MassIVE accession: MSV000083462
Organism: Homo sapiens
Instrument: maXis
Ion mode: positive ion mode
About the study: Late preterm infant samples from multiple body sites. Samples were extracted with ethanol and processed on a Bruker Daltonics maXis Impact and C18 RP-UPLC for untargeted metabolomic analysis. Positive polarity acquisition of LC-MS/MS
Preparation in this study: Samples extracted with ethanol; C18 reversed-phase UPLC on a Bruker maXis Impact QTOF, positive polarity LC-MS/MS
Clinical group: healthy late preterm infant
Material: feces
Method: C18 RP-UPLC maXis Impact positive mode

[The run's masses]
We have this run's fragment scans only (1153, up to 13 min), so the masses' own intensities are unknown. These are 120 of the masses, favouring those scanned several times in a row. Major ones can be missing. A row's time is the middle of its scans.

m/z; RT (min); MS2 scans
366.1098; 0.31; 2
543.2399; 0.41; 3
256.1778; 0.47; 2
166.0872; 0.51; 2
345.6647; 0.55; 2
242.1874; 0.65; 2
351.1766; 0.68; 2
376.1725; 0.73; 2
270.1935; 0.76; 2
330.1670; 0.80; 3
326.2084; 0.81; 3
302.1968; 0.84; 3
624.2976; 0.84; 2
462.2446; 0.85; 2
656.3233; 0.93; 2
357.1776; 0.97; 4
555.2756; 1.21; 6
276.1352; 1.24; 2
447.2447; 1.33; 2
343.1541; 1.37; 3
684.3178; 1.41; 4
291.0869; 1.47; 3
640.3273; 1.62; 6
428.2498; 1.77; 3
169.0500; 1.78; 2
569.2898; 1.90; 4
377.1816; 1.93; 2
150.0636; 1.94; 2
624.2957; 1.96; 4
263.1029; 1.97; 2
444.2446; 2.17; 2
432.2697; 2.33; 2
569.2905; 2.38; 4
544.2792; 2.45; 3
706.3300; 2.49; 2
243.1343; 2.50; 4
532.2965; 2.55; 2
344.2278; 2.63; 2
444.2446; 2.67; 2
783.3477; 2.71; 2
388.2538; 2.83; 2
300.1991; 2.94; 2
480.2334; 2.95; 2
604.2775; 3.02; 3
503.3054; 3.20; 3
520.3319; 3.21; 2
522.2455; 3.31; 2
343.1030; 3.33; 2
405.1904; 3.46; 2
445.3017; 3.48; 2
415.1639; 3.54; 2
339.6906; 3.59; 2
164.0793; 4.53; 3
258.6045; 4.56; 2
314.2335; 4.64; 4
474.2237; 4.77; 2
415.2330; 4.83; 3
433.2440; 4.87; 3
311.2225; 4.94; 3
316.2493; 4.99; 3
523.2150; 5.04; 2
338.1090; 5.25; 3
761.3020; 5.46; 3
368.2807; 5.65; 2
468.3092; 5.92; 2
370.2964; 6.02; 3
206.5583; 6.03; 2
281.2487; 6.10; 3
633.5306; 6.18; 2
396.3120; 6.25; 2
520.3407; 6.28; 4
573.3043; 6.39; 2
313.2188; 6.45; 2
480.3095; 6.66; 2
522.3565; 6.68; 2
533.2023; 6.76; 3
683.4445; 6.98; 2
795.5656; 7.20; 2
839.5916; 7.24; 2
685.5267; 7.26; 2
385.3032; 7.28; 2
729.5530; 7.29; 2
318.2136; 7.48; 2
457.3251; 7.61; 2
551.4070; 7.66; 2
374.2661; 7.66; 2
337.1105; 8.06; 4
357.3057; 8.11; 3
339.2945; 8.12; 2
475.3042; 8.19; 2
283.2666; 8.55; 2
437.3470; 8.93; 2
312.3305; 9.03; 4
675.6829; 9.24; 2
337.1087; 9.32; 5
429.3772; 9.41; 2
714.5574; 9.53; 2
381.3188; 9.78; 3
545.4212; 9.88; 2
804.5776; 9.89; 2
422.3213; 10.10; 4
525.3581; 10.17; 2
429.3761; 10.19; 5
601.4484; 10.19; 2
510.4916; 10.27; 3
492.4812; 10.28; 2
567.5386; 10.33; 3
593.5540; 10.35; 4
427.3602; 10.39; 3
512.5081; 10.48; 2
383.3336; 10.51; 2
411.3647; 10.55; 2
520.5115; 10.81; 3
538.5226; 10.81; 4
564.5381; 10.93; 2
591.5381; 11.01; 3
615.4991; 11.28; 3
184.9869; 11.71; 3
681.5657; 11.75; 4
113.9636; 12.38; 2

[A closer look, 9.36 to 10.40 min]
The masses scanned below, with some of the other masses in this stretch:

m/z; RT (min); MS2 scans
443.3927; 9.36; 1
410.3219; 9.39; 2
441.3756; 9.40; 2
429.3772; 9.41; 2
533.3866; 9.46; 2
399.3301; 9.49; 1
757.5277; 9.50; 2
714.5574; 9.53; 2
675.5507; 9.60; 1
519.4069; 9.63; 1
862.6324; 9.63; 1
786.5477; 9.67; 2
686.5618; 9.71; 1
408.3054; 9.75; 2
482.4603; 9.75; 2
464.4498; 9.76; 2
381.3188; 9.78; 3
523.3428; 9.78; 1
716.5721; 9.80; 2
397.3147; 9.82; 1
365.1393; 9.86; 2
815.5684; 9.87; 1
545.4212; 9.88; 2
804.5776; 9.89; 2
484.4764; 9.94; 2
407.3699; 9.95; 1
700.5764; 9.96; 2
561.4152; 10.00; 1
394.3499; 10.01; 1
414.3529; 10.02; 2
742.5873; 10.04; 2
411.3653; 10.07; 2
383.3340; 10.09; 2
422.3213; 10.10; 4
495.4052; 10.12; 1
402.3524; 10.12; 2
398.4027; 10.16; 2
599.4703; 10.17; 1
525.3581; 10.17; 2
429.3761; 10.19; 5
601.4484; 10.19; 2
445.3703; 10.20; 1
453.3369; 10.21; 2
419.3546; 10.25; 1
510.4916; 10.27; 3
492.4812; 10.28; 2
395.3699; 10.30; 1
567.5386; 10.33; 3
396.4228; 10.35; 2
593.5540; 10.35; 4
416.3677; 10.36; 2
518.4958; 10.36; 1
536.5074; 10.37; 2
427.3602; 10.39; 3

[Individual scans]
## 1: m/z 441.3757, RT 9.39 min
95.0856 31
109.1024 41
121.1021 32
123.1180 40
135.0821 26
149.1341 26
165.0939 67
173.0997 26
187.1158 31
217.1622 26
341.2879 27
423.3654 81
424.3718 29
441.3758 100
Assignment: Composition C30H49O2+; not identified further.
Fragment ions: 95.0856 C7H11+; 109.1024 C8H13+; 121.1021 C9H13+; 123.1180 C9H15+; 135.0821 C9H11O+; 149.1341 C11H17+; 341.2879 C24H37O+; 423.3654 C30H47O+ (H2O lost); 441.3758 C30H49O2+ precursor

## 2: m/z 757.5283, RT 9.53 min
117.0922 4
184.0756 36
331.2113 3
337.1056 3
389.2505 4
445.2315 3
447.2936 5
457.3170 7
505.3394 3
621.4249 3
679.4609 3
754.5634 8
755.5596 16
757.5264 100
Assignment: Tentative composition C42H75N2NaO6P+. This ion alone may not settle the call.
Fragment ions: 117.0922 C6H13O2+; 184.0756 C12H10NO+; 447.2936 C20H45N2NaO5P+; 757.5264 C42H75N2NaO6P+ precursor

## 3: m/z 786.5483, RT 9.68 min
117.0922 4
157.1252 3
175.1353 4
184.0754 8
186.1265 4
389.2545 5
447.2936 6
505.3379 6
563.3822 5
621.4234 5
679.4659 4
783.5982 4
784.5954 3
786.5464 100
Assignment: Tentative composition C44H78NNaO7P+. This ion alone may not settle the call.
Fragment ions: 117.0922 C6H13O2+; 786.5464 C44H78NNaO7P+ precursor

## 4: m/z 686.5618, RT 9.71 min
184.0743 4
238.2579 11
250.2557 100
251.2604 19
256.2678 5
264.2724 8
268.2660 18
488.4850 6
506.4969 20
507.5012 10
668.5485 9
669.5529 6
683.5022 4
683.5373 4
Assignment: A weak lead: HexCer 33:1;O2, C39H75NO8, [M+H]+.
Fragment ions: 250.2557 C17H32N+; 268.2660 C17H34NO+; 488.4850 C33H62NO+; 506.4969 C33H64NO2+; 668.5485 C39H74NO7+ (H2O lost)

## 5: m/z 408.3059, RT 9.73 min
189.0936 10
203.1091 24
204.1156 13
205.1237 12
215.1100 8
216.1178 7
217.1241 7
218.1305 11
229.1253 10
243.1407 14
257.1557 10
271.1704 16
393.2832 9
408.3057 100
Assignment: Tentative formulas, best first: C23H42N3OS+ 0.20. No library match.

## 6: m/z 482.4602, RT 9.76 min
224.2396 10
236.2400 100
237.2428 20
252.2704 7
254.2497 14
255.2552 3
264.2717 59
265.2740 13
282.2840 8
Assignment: Ion C30H60NO3+, likely [M+H]+ of C30H59NO3; structure open. Likely class: Sphingolipids.
Fragment ions: 224.2396 C15H30N+; 236.2400 C16H30N+; 252.2704 C17H34N+; 254.2497 C16H32NO+; 264.2717 C18H34N+

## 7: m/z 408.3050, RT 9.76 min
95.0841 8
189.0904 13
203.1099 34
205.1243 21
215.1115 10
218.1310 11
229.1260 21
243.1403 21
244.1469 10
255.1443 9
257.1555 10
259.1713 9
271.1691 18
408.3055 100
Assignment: No formula scored well. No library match.

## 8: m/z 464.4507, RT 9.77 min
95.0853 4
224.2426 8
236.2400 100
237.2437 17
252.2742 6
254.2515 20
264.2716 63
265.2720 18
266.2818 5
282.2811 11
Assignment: Elutes with scan 6, and together they fit one molecule, C30H59NO3, as [M+H]+ there and [M+H-H2O]+ here. A weak lead: Cer 30:1;O2, C30H59NO3, [M+H-H2O]+. This scan alone may not settle the call.
Fragment ions: 95.0853 C7H11+; 236.2400 C16H30N+; 264.2716 C18H34N+; 266.2818 C18H36N+; 282.2811 C18H36NO+

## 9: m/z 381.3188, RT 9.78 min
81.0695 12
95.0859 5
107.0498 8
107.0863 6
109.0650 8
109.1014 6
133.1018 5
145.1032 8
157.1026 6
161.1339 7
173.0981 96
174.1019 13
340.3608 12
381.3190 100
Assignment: Tentative composition C27H41O+. Likely class: Steroids and steroid derivatives.
Ranked candidates: CC(C)CCCC(C)C1CCC2C3=CC=C4CC(=O)C=CC4(C)C3CCC21C as [M+H]+, p=0.19; CC(C)CCCC(C)C1CCC2C3C=CC4=CC(=O)C(O)CC4(C)C3CCC12C as [M+H-H2O]+, p=0.08; CC(C)CCCC(C)C1CCC2C3CC(=O)C4=CC(O)C(O)CC4(C)C3CCC12C as [M+H-2H2O]+, p=0.08; CC(C)CCCC(C)C1CCC2C3C(=O)C=C4CC(O)(O)CCC4(C)C3CCC12C as [M+H-2H2O]+, p=0.06; something else, p=0.59
Fragment ions: 81.0695 C6H9+; 95.0859 C7H11+; 107.0498 C7H7O+; 107.0863 C8H11+; 109.0650 C7H9O+; 109.1014 C8H13+; 133.1018 C10H13+; 157.1026 C12H13+; 161.1339 C12H17+; 173.0981 C12H13O+; 381.3190 C27H41O+ precursor

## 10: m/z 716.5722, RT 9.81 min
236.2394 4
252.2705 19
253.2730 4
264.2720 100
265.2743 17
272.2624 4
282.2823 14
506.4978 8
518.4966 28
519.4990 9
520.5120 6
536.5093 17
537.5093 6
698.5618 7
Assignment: Composition C40H78NO9+; not identified further. Some main peaks are unassigned, so the spectrum may be mixed.

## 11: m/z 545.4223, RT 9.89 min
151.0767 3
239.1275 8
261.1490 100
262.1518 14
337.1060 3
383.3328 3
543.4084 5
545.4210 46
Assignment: Ion C32H58NaO5+, likely [M+Na]+ of C32H58O5; structure open.
Ranked candidates for C32H58O5 [M+Na]+: CCCCCCCCCCCCCCCCCC(=O)OC1CCC(C)C23OC(C)C(CC(O)C12C)C3O (in silico), p=0.04; CCCCCCCCCCCCCCCCCC(=O)OC1CCC(O)C2CC(=O)OC(C)CCCCC12 (in silico), p=0.03; CCCCCCCCCCCCCCCCCOC1OC2OC3(C)CCC4C(C)CCC(C1C)C24OO3 (in silico), p=0.03; something else, p=0.90

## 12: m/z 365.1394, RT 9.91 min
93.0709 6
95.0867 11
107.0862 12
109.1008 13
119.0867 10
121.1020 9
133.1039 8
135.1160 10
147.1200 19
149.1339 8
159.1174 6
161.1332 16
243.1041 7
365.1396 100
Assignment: Tentative composition C20H22NaO5+.
Ranked candidates for C20H22O5 [M+Na]+: Di(propylene glycol) dibenzoate, CC(COCC(C)OC(=O)c1ccccc1)OC(=O)c1ccccc1, p=0.14; (5-benzoyloxy-3-hydroxy-3-methylpentyl) benzoate, CC(O)(CCOC(=O)c1ccccc1)CCOC(=O)c1ccccc1, p=0.04; something else, p=0.82
Fragment ions: 93.0709 C7H9+; 95.0867 C7H11+; 107.0862 C8H11+; 109.1008 C8H13+; 119.0867 C9H11+; 121.1020 C9H13+; 149.1339 C11H17+; 159.1174 C12H15+; 161.1332 C12H17+; 243.1041 C15H15O3+; 365.1396 C20H22NaO5+ precursor

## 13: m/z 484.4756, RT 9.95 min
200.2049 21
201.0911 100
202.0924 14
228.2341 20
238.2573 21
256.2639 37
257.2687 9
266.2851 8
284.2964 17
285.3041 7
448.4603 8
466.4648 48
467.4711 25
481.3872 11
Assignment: Composition C30H62NO3+; not identified further.

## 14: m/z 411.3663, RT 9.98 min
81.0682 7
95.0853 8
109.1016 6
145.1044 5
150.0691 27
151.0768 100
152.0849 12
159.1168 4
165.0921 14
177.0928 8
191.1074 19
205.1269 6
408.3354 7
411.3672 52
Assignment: Tentative composition C29H47O+. This scan alone may not settle the call. Some main peaks are unassigned, so the spectrum may be mixed.

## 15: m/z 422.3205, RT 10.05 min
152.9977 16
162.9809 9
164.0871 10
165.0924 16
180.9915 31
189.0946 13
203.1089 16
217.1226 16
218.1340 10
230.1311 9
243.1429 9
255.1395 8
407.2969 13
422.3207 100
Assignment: No formula scored well. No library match.

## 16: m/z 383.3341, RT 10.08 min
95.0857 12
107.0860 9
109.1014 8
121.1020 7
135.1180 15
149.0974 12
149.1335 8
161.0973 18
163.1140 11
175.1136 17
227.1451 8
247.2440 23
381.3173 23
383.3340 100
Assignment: Tentatively CC(C)CCCC(C)C1CCC2C3=CC=C4CC(=O)CCC4(C)C3CCC21C (C27H42O, [M+H]+). Likely class: Steroids and steroid derivatives.
Ranked candidates for C27H42O [M+H]+: CC(C)CCCC(C)C1CCC2C3=CC=C4CC(=O)CCC4(C)C3CCC21C, p=0.64; 3,5-cholestadien-7-one, CC(C)CCCC(C)C1CCC2C3C(=O)C=C4C=CCCC4(C)C3CCC12C, p=0.10; something else, p=0.26
Fragment ions: 95.0857 C7H11+; 107.0860 C8H11+; 109.1014 C8H13+; 121.1020 C9H13+; 135.1180 C10H15+; 149.0974 C10H13O+; 149.1335 C11H17+; 161.0973 C11H13O+; 175.1136 C12H15O+; 227.1451 C16H19O+; 247.2440 C18H31+; 383.3340 C27H43O+ precursor

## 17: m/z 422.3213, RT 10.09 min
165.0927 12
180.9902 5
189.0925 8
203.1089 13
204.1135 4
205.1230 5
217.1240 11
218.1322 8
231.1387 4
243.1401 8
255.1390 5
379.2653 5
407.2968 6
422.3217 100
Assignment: No formula scored well. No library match.

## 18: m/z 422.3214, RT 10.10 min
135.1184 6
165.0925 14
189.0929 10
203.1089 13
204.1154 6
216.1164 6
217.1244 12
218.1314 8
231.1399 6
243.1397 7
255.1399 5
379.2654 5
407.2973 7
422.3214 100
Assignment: By mass alone: 135.1184 C10H15+. No formula scored well. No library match.

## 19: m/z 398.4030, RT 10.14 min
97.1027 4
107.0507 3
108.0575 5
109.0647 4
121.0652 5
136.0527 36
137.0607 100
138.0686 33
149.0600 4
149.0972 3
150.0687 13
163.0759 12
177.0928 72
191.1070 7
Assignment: Tentative composition C25H52NO2+. This scan alone may not settle the call.

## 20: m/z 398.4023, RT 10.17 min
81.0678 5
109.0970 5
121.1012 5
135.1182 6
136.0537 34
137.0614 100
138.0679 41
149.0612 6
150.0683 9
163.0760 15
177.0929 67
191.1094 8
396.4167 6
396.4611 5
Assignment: Tentative composition C25H52NO2+. This scan alone may not settle the call. Some main peaks are unassigned, so the spectrum may be mixed.

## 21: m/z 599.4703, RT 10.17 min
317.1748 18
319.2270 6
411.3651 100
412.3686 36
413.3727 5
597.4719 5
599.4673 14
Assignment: Ion C38H63O5+, likely [M+H]+ of C38H62O5; structure open.
Ranked candidates for C38H62O5 [M+H]+: CCC(CCC(C)C1CCC2C3C(=O)C=C4CC(OC(=O)CCCCCCCC(=O)O)CCC4(C)C3CCC12C)C(C)C (in silico), p=0.15; something else, p=0.85
Fragment ions: 317.1748 C19H25O4+; 319.2270 C20H31O3+; 411.3651 C29H47O+; 599.4673 C38H63O5+ precursor

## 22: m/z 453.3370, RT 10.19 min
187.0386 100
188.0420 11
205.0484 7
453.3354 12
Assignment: Tentative composition C28H46NaO3+.

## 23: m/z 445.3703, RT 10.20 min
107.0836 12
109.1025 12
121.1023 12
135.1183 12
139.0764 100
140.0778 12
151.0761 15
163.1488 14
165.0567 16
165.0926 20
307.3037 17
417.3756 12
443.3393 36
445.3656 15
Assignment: Tentative composition C29H49O3+. This scan alone may not settle the call.
Ranked candidates for C29H48O3 [M+H]+: Cc1c(C)c2c(c(C)c1O)CCC(C)(CCCC(C)CCCC(C)CCCC(C)C=O)O2 (in silico), p=0.06; Cc1c(C)c2c(c(C)c1O)CC(=O)C(C)(CCCC(C)CCCC(C)CCCC(C)C)O2, p=0.03; Cc1c(C)c2c(c(C)c1O)CCC(C)(CCCC(C)CCCC(C)CCCC1(C)CO1)O2 (in silico), p=0.03; something else, p=0.88
Fragment ions: 109.1025 C8H13+; 121.1023 C9H13+; 135.1183 C10H15+; 139.0764 C8H11O2+; 151.0761 C9H11O2+; 163.1488 C12H19+; 165.0926 C10H13O2+; 417.3756 C28H49O2+ (CO lost); 445.3656 C29H49O3+ precursor

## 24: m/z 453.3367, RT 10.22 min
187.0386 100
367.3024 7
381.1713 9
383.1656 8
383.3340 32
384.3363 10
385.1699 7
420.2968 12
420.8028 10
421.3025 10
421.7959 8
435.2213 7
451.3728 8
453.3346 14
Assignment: Tentative composition C30H45O3+.
Fragment ions: 187.0386 C11H7O3+; 367.3024 C26H39O+ (C4H6O2 lost); 383.3340 C27H43O+ (C3H2O2 lost); 453.3346 C30H45O3+ precursor

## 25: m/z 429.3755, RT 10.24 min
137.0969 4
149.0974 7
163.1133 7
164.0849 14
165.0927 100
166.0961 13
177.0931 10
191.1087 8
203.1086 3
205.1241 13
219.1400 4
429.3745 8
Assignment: Ion C29H49O2+, likely [M+H]+ of C29H48O2; structure open. Likely class: Prenol lipids.
Fragment ions: 149.0974 C10H13O+; 163.1133 C11H15O+; 165.0927 C10H13O2+; 177.0931 C11H13O2+; 191.1087 C12H15O2+; 205.1241 C13H17O2+; 219.1400 C14H19O2+; 429.3745 C29H49O2+ precursor

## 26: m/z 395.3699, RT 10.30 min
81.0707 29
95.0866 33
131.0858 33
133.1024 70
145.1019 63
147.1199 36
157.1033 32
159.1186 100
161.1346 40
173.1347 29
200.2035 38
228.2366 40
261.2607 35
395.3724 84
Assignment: Tentative composition C29H47+. This scan alone may not settle the call.
Fragment ions: 81.0707 C6H9+; 95.0866 C7H11+; 131.0858 C10H11+; 133.1024 C10H13+; 145.1019 C11H13+; 159.1186 C12H15+; 261.2607 C19H33+

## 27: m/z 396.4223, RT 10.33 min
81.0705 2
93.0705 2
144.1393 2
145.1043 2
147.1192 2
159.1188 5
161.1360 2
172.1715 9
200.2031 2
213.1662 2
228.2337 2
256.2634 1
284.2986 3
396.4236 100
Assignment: Tentative composition C26H54NO+.

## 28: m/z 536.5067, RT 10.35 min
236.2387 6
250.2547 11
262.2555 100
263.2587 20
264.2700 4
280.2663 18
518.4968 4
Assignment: A weak lead: Cer 34:2;O2, C34H65NO3, [M+H]+.
Fragment ions: 236.2387 C16H30N+; 250.2547 C17H32N+; 262.2555 C18H32N+; 264.2700 C18H34N+; 280.2663 C18H34NO+

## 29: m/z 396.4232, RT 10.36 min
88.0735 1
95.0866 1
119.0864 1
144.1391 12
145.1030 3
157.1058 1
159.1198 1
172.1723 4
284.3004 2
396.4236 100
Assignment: Ion C26H54NO+, likely [M+H]+ of C26H53NO; structure open.

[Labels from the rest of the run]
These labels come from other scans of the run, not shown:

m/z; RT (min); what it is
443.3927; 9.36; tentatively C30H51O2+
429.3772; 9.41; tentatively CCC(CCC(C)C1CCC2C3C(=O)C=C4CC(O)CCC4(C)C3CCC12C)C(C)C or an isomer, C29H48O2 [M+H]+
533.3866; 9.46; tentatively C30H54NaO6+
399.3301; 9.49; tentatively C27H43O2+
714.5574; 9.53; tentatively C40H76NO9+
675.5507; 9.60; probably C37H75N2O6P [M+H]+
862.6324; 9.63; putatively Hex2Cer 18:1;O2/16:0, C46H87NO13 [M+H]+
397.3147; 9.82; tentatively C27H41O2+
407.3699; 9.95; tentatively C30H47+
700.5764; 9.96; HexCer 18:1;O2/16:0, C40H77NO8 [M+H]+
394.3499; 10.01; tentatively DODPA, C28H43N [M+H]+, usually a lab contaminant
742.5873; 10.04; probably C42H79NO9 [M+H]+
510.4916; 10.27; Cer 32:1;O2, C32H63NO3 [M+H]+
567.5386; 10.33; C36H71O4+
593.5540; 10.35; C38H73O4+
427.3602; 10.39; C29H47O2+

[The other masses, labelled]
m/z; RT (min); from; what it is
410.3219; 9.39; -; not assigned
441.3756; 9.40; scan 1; C30H49O2+
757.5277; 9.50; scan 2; tentatively C42H75N2NaO6P+
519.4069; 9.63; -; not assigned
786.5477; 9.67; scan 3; tentatively C44H78NNaO7P+
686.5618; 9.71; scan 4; tentatively HexCer 33:1;O2, C39H75NO8 [M+H]+
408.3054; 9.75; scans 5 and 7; not assigned
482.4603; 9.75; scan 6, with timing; probably [M+H]+ of the molecule that gives 464.4498 (tentatively Cer 30:1;O2)
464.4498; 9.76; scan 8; tentatively Cer 30:1;O2, C30H59NO3 [M+H-H2O]+
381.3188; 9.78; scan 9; tentatively C27H41O+
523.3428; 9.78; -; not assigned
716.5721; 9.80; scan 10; probably C40H78NO9+ (the spectrum may be mixed)
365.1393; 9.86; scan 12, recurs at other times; tentatively C20H22NaO5+ (perhaps background, or a peak's tail)
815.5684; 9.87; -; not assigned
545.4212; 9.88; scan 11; probably C32H58O5 [M+Na]+
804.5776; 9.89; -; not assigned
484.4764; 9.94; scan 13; probably C30H62NO3+
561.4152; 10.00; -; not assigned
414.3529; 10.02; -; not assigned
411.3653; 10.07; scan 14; tentatively C29H47O+ (the spectrum may be mixed)
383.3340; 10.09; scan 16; tentatively CC(C)CCCC(C)C1CCC2C3=CC=C4CC(=O)CCC4(C)C3CCC21C, C27H42O [M+H]+
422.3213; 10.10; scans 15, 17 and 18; not assigned
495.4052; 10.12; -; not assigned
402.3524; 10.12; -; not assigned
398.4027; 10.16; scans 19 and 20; tentatively C25H52NO2+
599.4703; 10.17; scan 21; probably C38H62O5 [M+H]+
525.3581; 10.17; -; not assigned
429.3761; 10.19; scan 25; probably C29H48O2 [M+H]+
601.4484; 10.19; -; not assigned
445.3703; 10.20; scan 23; tentatively C29H49O3+
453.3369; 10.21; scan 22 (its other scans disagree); tentatively C28H46NaO3+
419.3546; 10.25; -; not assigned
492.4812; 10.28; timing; probably [M+H-H2O]+ of the molecule that gives 510.4916 (Cer 32:1;O2)
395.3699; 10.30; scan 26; tentatively C29H47+
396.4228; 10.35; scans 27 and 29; probably C26H53NO [M+H]+
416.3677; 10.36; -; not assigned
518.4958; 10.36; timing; probably [M+H-H2O]+ of the molecule that gives 536.5074 (tentatively Cer 34:2;O2)
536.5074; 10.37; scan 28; tentatively Cer 34:2;O2, C34H65NO3 [M+H]+

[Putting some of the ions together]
- At 9.76 min, 2 masses probably come from one molecule, tentatively Cer 30:1;O2 (C30H59NO3): 464.4498 [M+H-H2O]+ and 482.4603 [M+H]+.
- At 10.27 min, 2 masses probably come from one molecule, Cer 32:1;O2 (C32H63NO3): 510.4916 [M+H]+ and 492.4812 [M+H-H2O]+.
- At 10.37 min, 2 masses probably come from one molecule, tentatively Cer 34:2;O2 (C34H65NO3): 536.5074 [M+H]+ and 518.4958 [M+H-H2O]+.